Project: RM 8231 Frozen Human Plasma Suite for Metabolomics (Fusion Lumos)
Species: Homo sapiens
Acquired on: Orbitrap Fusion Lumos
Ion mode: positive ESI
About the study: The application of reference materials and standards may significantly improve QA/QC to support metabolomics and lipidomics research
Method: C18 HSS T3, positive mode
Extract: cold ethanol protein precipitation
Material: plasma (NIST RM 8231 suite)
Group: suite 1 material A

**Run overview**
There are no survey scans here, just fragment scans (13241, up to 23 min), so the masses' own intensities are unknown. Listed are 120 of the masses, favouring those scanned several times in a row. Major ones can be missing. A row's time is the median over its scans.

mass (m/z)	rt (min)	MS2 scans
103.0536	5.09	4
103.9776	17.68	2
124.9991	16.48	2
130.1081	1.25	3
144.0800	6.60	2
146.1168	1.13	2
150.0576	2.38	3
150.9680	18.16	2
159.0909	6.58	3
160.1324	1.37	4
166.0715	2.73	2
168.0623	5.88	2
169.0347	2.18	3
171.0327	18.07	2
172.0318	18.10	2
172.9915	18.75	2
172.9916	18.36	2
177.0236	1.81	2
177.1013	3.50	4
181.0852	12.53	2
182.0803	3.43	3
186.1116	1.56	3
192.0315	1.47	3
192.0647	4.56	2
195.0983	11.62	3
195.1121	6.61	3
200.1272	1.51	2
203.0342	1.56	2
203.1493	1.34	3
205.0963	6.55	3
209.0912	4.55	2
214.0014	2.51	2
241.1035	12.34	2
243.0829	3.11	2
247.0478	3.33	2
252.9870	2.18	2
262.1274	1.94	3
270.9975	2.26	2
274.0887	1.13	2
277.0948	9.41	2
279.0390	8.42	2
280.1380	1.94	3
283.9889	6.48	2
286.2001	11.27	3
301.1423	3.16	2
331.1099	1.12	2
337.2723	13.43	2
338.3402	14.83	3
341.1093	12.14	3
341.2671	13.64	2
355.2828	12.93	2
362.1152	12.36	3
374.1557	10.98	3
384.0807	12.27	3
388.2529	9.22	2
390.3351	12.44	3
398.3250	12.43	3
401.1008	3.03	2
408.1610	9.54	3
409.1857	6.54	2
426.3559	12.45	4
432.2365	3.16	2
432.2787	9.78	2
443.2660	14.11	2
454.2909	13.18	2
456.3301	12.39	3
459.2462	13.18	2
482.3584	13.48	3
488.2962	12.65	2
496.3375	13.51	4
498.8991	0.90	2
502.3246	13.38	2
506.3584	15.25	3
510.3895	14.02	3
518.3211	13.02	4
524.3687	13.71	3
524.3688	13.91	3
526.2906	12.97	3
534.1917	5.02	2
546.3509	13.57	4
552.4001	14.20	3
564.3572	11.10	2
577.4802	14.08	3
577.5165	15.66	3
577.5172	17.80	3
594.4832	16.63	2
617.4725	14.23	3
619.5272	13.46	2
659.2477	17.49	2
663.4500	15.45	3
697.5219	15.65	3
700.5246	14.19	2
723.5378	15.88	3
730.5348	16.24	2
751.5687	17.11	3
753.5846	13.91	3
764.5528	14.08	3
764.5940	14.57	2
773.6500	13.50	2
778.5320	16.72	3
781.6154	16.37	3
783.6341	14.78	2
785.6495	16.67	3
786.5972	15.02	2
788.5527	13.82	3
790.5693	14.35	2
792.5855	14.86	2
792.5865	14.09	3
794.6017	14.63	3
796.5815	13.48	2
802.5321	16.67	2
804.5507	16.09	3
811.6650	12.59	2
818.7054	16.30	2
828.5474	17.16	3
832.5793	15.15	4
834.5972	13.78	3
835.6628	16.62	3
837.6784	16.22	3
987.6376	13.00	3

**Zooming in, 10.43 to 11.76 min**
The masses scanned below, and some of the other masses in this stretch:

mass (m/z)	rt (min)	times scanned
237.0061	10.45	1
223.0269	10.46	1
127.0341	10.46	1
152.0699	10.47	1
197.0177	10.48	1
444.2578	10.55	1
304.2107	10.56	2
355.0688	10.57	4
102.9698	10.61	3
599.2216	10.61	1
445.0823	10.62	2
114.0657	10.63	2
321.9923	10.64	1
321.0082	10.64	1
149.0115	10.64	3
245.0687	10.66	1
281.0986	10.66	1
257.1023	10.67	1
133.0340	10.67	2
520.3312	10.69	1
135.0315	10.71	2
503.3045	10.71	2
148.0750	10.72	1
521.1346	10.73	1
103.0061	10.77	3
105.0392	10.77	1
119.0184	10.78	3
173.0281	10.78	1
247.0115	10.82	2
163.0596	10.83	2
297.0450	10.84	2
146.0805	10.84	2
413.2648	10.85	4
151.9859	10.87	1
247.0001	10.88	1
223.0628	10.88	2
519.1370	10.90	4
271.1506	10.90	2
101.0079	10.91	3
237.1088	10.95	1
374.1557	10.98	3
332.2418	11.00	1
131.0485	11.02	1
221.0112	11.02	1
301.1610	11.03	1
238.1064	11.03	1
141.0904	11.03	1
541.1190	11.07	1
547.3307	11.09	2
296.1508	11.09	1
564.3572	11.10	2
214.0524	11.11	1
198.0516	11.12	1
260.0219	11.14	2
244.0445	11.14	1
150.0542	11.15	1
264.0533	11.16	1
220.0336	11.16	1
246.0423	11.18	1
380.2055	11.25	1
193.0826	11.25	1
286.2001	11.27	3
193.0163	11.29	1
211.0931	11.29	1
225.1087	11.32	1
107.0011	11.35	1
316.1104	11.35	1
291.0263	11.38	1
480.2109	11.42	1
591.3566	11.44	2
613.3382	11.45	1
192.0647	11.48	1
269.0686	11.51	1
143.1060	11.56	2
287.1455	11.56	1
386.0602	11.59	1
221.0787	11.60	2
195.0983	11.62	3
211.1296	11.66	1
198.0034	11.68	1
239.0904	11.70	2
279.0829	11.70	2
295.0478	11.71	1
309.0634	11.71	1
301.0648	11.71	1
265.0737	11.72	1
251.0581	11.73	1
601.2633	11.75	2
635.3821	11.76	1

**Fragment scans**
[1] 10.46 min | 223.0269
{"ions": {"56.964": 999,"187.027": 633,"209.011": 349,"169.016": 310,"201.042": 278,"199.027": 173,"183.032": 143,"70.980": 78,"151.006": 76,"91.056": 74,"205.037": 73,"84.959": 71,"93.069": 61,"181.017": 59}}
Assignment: Probably not a sample metabolite as such: calcium adduct ion, CaC9H11O4+. Confidence 0.73.

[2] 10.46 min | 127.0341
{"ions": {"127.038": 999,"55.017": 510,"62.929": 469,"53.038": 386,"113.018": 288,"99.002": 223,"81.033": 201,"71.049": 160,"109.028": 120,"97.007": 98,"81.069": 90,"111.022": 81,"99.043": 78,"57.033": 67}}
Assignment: Losses from the precursor: C2H4 to 99.002. By mass alone: 71.049 C4H7O+.

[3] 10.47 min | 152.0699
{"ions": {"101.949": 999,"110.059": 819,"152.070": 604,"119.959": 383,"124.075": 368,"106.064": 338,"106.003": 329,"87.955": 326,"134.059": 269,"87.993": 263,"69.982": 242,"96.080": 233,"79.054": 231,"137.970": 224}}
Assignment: Losses from the precursor: H2O to 134.059, CO to 124.075, C2H2O to 110.059, CH2O2 to 106.064. By mass alone: 124.075 C7H10NO+, 110.059 C6H8NO+, 106.064 C7H8N+, 96.080 C6H10N+, 79.054 C6H7+.

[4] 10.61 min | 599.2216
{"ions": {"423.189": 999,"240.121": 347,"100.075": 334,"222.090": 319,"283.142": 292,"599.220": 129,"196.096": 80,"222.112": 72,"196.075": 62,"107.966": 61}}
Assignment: C30H35N2O11+; most likely C30H34N2O11 as [M+H]+. No structure assigned. Confidence 0.96.
Possible structures for C30H34N2O11 [M+H]+ (probability): COc1cc(OC2OC(C(=O)O)C(O)C(O)C2O)ccc1OCCNCC(O)COc1cccc2[nH]c3ccccc3c12 (in silico), p=0.05; COc1ccc(OC2OC(C(=O)O)C(O)C(O)C2O)cc1OCCNCC(O)COc1cccc2[nH]c3ccccc3c12 (in silico), p=0.03; COc1ccc(O)cc1OCCNCC(COc1cccc2[nH]c3ccccc3c12)OC1OC(C(=O)O)C(O)C(O)C1O (in silico), p=0.03; none of these, p=0.89
Peaks: 100.075 = C5H10NO+; 196.075 = C13H10NO+; 196.096 = C10H14NO3+; 222.090 = C15H12NO+; 222.112 = C12H16NO3+; 240.121 = C12H18NO4+; 283.142 = C17H19N2O2+; 423.189 = C24H27N2O5+; 599.220 = precursor

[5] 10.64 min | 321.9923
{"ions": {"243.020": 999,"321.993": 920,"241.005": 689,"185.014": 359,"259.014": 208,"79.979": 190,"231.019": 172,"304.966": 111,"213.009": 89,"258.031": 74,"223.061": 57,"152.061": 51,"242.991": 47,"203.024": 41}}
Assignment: C14H9ClNO4S+; most likely C14H8ClNO4S as [M+H]+. No structure assigned. Confidence 0.99. Likely class: Anthracenes.
Possible structures (probability): NS(=O)(=O)c1cc2c(cc1Cl)C(=O)c1ccccc1C2=O as [M+H]+ (in silico), p=0.17; 2-(4-chloro-3-sulfamoylbenzoyl)benzoic acid, NS(=O)(=O)c1cc(C(=O)c2ccccc2C(=O)O)ccc1Cl as [M+H-H2O]+, p=0.06; none of these, p=0.77
Peaks: 185.014 = C12H6Cl+; 203.024 = C12H8ClO+; 213.009 = C13H6ClO+; 231.019 = C13H8ClO2+ (loss of CHNO2S); 243.020 = C14H8ClO2+ (loss of HNO2S); 259.014 = C14H8ClO3+ (loss of HNOS); 321.993 = precursor

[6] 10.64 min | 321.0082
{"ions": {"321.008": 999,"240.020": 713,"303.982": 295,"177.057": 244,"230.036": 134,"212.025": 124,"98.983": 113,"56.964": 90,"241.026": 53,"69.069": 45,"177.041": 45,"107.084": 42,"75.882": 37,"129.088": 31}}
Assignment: Ion formula C14H10ClN2O3S+; adduct and structure open. Confidence 1.00.
Peaks: 177.057 = C13H7N+•; 212.025 = C13H7ClN+; 230.036 = C13H9ClNO+ (loss of CHNO2S); 240.020 = C14H7ClNO+ (loss of H3NO2S); 303.982 = C14H7ClNO3S+ (loss of NH3); 321.008 = precursor

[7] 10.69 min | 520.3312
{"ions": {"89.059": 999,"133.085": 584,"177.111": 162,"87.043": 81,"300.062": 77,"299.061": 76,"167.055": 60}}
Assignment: Best structure, with high confidence: undecaethylene glycol, OCCOCCOCCOCCOCCOCCOCCOCCOCCOCCOCCO (C22H46O12, [M+NH4]+). Confidence 0.94. Likely class: Organooxygen compounds.
Possible structures for C22H46O12 [M+NH4]+ (probability): undecaethylene glycol, OCCOCCOCCOCCOCCOCCOCCOCCOCCOCCOCCO, p=0.94; none of these, p=0.06
Peaks: 87.043 = C4H7O2+; 89.059 = C4H9O2+; 133.085 = C6H13O3+; 167.055 = C5H11O6+; 177.111 = C8H17O4+

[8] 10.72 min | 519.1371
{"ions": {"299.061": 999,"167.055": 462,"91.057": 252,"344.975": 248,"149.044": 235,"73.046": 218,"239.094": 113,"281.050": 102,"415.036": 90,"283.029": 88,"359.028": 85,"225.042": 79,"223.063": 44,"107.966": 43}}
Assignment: By mass alone: 167.055 C6H7N4O2+, 149.044 C6H5N4O+.

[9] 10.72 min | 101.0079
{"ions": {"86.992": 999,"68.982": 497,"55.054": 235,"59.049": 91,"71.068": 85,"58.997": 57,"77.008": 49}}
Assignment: Probably not a sample metabolite as such: magnesium adduct ion, MgC2H5O3+. Confidence 0.97.

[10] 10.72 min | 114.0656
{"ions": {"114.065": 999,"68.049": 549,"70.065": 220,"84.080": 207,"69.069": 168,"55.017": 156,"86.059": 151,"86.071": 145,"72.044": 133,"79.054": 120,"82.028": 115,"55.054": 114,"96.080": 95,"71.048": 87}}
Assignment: C4H8N3O+; most likely C4H7N3O as [M+H]+. No structure assigned.

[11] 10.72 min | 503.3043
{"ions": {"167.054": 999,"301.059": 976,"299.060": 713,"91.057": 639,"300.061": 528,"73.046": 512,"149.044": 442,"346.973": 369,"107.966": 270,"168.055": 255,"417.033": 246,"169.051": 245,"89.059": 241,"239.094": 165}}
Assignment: Elutes with scan 7, and the two masses fit one molecule, C22H46O12, as [M+NH4]+ there and [M+H]+ here. That would make the ion C22H47O12+.

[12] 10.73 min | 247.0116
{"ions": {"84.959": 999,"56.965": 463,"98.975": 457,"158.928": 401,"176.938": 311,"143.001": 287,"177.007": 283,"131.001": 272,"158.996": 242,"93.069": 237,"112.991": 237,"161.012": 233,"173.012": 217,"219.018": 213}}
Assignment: Probably not a sample metabolite as such: calcium adduct ion, CaC7H11O7+. Confidence 0.58.

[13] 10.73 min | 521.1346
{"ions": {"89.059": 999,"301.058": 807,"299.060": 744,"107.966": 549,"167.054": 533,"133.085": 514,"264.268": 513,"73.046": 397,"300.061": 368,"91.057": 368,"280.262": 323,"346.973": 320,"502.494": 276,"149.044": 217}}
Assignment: By mass alone: 133.085 C6H13O3+, 89.059 C4H9O2+. Commonly read as 133.085 (polyethylene glycol unit), 89.059 (polyethylene glycol unit), though other structures fit.

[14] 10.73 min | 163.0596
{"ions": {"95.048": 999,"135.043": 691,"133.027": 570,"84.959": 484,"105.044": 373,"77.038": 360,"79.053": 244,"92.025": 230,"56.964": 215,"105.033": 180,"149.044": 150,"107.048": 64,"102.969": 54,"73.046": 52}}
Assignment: Tentative composition C6H11O5+.

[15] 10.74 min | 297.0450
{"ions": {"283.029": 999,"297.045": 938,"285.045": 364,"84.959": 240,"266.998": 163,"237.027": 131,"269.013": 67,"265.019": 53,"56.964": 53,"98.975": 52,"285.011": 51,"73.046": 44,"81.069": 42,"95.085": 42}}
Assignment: Ranked ion formulas (unconfirmed): C10H9N4O7+, score 0.18.

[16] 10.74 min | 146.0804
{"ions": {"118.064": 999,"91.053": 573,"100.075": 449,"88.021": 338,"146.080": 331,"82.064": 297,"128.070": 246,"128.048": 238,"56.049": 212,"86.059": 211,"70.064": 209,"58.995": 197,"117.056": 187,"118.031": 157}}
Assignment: Tentative composition C6H12NO3+.

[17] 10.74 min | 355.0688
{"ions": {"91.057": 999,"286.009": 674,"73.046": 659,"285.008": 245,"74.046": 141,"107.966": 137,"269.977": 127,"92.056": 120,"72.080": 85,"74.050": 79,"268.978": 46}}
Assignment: Likely metal adduct ion. This scan alone may not settle the call. Confidence 0.95.

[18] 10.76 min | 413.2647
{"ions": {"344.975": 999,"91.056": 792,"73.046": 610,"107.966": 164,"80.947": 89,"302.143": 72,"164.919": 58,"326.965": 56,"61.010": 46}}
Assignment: Ion formula C24H38NaO4+; adduct and structure open. This scan alone may not settle the call. Much of the strong signal is not assigned to this ion.

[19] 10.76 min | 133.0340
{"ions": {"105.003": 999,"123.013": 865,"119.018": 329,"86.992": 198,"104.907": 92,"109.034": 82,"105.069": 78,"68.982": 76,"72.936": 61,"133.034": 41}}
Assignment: Probably not a sample metabolite as such: magnesium adduct ion, MgC3H9O4+. Confidence 0.97.

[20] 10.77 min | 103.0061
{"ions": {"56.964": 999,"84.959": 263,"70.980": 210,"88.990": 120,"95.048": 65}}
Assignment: Likely inorganic or metal-containing ion. Confidence 0.80.

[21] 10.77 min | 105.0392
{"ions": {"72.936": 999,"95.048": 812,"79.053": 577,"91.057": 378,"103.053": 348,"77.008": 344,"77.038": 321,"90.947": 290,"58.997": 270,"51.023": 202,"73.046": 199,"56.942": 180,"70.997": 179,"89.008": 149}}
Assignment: Losses from the precursor: C2H4 to 77.008, C2H6O to 58.997.

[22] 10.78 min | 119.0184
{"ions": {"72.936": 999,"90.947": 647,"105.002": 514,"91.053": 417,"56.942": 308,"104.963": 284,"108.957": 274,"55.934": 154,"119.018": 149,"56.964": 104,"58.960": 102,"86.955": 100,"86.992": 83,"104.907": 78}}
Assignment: Likely inorganic or metal-containing ion. Confidence 0.80.

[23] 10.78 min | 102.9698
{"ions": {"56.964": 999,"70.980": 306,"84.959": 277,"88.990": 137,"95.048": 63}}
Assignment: Probably not a sample metabolite as such: calcium adduct ion, CaCH3O3+. Confidence 0.91.

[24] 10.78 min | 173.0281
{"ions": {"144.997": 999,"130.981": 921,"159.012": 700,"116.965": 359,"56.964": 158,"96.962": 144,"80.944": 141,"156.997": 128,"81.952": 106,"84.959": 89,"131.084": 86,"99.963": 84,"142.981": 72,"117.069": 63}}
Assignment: Likely inorganic or metal-containing ion. This scan alone may not settle the call. Confidence 0.78.

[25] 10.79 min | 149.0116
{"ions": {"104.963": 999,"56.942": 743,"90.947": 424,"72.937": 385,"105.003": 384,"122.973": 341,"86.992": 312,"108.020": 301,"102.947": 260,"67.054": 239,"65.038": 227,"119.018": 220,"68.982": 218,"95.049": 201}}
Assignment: Probably not a sample metabolite as such: iron adduct ion, FeCH9N4O+. Confidence 0.97.

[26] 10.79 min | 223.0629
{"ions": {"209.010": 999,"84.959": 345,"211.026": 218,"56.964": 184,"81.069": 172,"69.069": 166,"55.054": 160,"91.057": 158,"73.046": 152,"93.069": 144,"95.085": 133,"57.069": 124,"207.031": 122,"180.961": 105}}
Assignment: By mass alone: 95.085 C7H11+, 93.069 C7H9+, 81.069 C6H9+, 69.069 C5H9+, 57.069 C4H9+, 55.054 C4H7+.

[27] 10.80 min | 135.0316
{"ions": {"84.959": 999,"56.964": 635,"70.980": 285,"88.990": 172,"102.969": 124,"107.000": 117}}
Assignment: Losses from the precursor: C2H4 to 107.000, C2H6O to 88.990.

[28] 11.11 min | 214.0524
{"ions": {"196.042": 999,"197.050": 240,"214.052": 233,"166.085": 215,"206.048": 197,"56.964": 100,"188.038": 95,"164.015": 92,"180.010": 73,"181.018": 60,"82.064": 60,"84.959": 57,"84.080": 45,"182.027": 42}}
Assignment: Ion formula C9H12NO3S+; adduct and structure open. Confidence 0.96.
Peaks: 82.064 = C5H8N+; 84.080 = C5H10N+; 164.015 = C8H6NOS+; 166.085 = C9H12NO2+ (loss of OS); 180.010 = C8H6NO2S+; 196.042 = C9H10NO2S+ (loss of H2O); 197.050 = C9H11NO2S+•; 214.052 = precursor

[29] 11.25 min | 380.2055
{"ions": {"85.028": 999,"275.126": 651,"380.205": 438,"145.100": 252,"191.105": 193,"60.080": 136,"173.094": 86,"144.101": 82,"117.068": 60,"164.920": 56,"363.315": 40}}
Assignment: C20H30NO6+; most likely C20H29NO6 as [M+H]+. No structure assigned. Confidence 0.96.
Possible structures for C20H29NO6 [M+H]+ (probability): CC(Cc1ccc(C(C)C(=O)O)cc1)C(=O)OC(CC(=O)[O-])C[N+](C)(C)C (in silico), p=0.12; CC(Cc1ccc(C(C)C(=O)OC(CC(=O)[O-])C[N+](C)(C)C)cc1)C(=O)O (in silico), p=0.06; none of these, p=0.82
Peaks: 60.080 = C3H10N+; 85.028 = C4H5O2+; 117.068 = C9H9+; 144.101 = C7H14NO2+; 145.100 = C11H13+; 173.094 = C12H13O+; 191.105 = C12H15O2+; 275.126 = C16H19O4+; 380.205 = precursor

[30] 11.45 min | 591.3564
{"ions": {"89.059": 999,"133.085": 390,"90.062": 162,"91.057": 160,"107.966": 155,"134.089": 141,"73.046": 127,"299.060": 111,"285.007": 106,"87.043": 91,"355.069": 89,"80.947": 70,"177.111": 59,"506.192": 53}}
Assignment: [M+H]+ of C26H54O14; best candidate, uncertain: HO-PEG13-OH, OCCOCCOCCOCCOCCOCCOCCOCCOCCOCCOCCOCCOCCO. Confidence 0.54.
Possible structures for C26H54O14 [M+H]+ (probability): HO-PEG13-OH, OCCOCCOCCOCCOCCOCCOCCOCCOCCOCCOCCOCCOCCO, p=0.54; none of these, p=0.46
Peaks: 87.043 = C4H7O2+; 89.059 = C4H9O2+; 133.085 = C6H13O3+; 177.111 = C8H17O4+

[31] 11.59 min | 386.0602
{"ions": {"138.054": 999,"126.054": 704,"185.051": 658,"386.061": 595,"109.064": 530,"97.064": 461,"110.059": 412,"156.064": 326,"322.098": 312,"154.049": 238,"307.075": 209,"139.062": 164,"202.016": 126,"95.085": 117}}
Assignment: C15H14F2N3O5S+; most likely C15H13F2N3O5S as [M+H]+. No structure assigned. Confidence 0.93.
Possible structures for C15H13F2N3O5S [M+H]+ (probability): COc1c(CS(=O)(=O)c2nc3ccc(OC(F)F)cc3[nH]2)[nH]ccc1=O (in silico), p=0.18; none of these, p=0.82
Peaks: 95.085 = C7H11+; 97.064 = C6H9O+; 109.064 = C7H9O+; 110.059 = C6H8NO+; 126.054 = C6H8NO2+; 138.054 = C7H8NO2+; 185.051 = C8H7F2N2O+; 307.075 = C14H14FN3O2S+•; 322.098 = C15H14F2N3O3+ (loss of O2S); 386.061 = precursor

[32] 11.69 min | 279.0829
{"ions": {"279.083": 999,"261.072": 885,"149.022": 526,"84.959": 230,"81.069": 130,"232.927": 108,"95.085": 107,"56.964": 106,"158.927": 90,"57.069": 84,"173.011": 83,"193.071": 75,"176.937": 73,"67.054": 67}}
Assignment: C12H16NaO6+; most likely C12H16O6 as [M+Na]+. No structure assigned. Confidence 0.92.
Peaks: 57.069 = C4H9+; 67.054 = C5H7+; 81.069 = C6H9+; 95.085 = C7H11+; 149.022 = C8H5O3+; 261.072 = C12H14NaO5+ (loss of H2O); 279.083 = precursor

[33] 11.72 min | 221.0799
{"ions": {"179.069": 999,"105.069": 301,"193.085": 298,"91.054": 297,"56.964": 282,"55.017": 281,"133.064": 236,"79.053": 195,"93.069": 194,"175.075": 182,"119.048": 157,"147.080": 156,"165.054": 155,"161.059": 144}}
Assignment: Ion formula C12H13O4+; adduct and structure open. Confidence 0.99.
Peaks: 55.017 = C3H3O+; 79.053 = C6H7+; 91.054 = C7H7+; 93.069 = C7H9+; 105.069 = C8H9+; 119.048 = C8H7O+; 133.064 = C9H9O+ (loss of C3H4O3); 147.080 = C10H11O+ (loss of C2H2O3); 161.059 = C10H9O2+ (loss of C2H4O2); 165.054 = C9H9O3+ (loss of C3H4O); 175.075 = C11H11O2+ (loss of CH2O2); 179.069 = C10H11O3+ (loss of C2H2O); 193.085 = C11H13O3+ (loss of CO)

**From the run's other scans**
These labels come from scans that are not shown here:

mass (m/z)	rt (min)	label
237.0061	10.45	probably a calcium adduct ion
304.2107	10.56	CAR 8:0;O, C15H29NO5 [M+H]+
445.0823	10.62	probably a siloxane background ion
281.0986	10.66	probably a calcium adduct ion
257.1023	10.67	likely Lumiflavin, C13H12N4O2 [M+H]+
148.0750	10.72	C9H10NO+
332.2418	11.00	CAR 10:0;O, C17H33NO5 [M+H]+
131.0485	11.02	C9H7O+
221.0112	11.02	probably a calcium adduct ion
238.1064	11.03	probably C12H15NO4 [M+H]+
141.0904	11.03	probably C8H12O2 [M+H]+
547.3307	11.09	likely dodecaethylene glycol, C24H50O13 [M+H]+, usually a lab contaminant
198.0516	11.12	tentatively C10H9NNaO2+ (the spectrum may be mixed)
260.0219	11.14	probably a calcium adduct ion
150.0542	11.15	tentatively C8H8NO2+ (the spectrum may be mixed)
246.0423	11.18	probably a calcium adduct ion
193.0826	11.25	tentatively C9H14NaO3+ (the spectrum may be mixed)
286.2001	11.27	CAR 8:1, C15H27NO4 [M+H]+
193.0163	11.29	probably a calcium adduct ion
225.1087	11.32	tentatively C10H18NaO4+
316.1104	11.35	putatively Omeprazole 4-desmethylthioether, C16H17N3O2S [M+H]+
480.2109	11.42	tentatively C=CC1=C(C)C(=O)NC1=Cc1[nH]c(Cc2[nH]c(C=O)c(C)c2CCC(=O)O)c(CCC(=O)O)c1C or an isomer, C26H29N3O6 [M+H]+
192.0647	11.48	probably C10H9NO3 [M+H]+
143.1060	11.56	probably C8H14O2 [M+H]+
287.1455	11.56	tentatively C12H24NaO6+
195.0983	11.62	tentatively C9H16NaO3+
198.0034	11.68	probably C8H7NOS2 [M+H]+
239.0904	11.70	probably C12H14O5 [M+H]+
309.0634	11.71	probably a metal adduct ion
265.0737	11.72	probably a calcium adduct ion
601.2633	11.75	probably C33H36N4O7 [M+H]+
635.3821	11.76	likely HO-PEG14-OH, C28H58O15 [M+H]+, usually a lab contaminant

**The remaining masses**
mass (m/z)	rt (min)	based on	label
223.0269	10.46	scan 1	probably a calcium adduct ion
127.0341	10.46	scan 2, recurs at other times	not assigned (perhaps background, or a peak's tail)
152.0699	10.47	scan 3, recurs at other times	not assigned (perhaps background, or a peak's tail)
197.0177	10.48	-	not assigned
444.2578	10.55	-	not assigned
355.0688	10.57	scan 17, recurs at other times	probably a metal adduct ion (perhaps background, or a peak's tail)
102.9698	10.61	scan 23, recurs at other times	probably a calcium adduct ion (perhaps background, or a peak's tail)
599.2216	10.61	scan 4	probably C30H34N2O11 [M+H]+
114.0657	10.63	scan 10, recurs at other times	probably C4H7N3O [M+H]+ (perhaps background, or a peak's tail)
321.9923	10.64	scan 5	probably C14H8ClNO4S [M+H]+
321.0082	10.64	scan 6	C14H10ClN2O3S+
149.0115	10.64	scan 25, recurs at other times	probably an iron adduct ion (perhaps background, or a peak's tail)
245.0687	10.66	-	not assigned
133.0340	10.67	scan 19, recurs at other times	probably a magnesium adduct ion (perhaps background, or a peak's tail)
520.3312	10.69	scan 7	undecaethylene glycol, C22H46O12 [M+NH4]+, usually a lab contaminant
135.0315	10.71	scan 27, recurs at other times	not assigned (perhaps background, or a peak's tail)
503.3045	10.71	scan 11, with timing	probably [M+H]+ of the molecule that gives 520.3312 (undecaethylene glycol), usually a lab contaminant
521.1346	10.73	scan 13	not assigned
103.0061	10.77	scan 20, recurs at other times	probably an inorganic or metal-containing ion (perhaps background, or a peak's tail)
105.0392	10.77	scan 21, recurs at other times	not assigned (perhaps background, or a peak's tail)
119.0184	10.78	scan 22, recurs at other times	probably an inorganic or metal-containing ion (perhaps background, or a peak's tail)
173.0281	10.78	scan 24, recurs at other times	probably an inorganic or metal-containing ion (perhaps background, or a peak's tail)
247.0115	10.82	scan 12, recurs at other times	probably a calcium adduct ion (perhaps background, or a peak's tail)
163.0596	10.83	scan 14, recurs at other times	tentatively C6H11O5+ (perhaps background, or a peak's tail)
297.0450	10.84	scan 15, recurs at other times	not assigned (perhaps background, or a peak's tail)
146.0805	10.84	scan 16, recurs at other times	tentatively C6H12NO3+ (perhaps background, or a peak's tail)
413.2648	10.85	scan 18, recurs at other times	probably C24H38NaO4+ (the spectrum may be mixed) (perhaps background, or a peak's tail)
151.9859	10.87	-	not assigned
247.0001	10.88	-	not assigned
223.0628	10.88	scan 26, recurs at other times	not assigned (perhaps background, or a peak's tail)
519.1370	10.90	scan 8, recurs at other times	not assigned (perhaps background, or a peak's tail)
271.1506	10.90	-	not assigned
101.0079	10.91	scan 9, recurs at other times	probably a magnesium adduct ion (perhaps background, or a peak's tail)
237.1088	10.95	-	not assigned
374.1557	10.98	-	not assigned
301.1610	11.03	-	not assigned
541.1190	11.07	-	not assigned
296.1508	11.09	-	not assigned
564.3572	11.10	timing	probably [M+NH4]+ of the molecule that gives 547.3307 (likely dodecaethylene glycol), usually a lab contaminant
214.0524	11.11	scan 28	C9H12NO3S+
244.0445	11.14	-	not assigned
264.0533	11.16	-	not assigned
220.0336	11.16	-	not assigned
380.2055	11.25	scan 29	probably C20H29NO6 [M+H]+
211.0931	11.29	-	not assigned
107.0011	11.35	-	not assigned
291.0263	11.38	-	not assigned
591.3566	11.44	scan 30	tentatively HO-PEG13-OH, C26H54O14 [M+H]+, usually a lab contaminant
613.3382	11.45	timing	probably [M+Na]+ of the molecule that gives 591.3566 (tentatively HO-PEG13-OH), usually a lab contaminant
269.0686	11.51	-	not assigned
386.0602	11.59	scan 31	probably C15H13F2N3O5S [M+H]+
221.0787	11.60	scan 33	C12H13O4+
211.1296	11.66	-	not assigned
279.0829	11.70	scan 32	probably C12H16O6 [M+Na]+
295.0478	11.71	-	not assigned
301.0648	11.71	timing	probably [M+2Na-H]+ of the molecule that gives 279.0829 (C12H16O6)
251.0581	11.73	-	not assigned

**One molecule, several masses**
- At 10.69 min, 2 masses probably come from one molecule, undecaethylene glycol (C22H46O12), usually a lab contaminant: 520.3312 [M+NH4]+ and 503.3045 [M+H]+.
- At 11.09 min, 2 masses probably come from one molecule, likely dodecaethylene glycol (C24H50O13), usually a lab contaminant: 547.3307 [M+H]+ and 564.3572 [M+NH4]+.
- At 11.44 min, 2 masses probably come from one molecule, tentatively HO-PEG13-OH (C26H54O14), usually a lab contaminant: 591.3566 [M+H]+ and 613.3382 [M+Na]+.
- At 11.70 min, 2 masses probably come from one molecule, C12H16O6: 279.0829 [M+Na]+ and 301.0648 [M+2Na-H]+.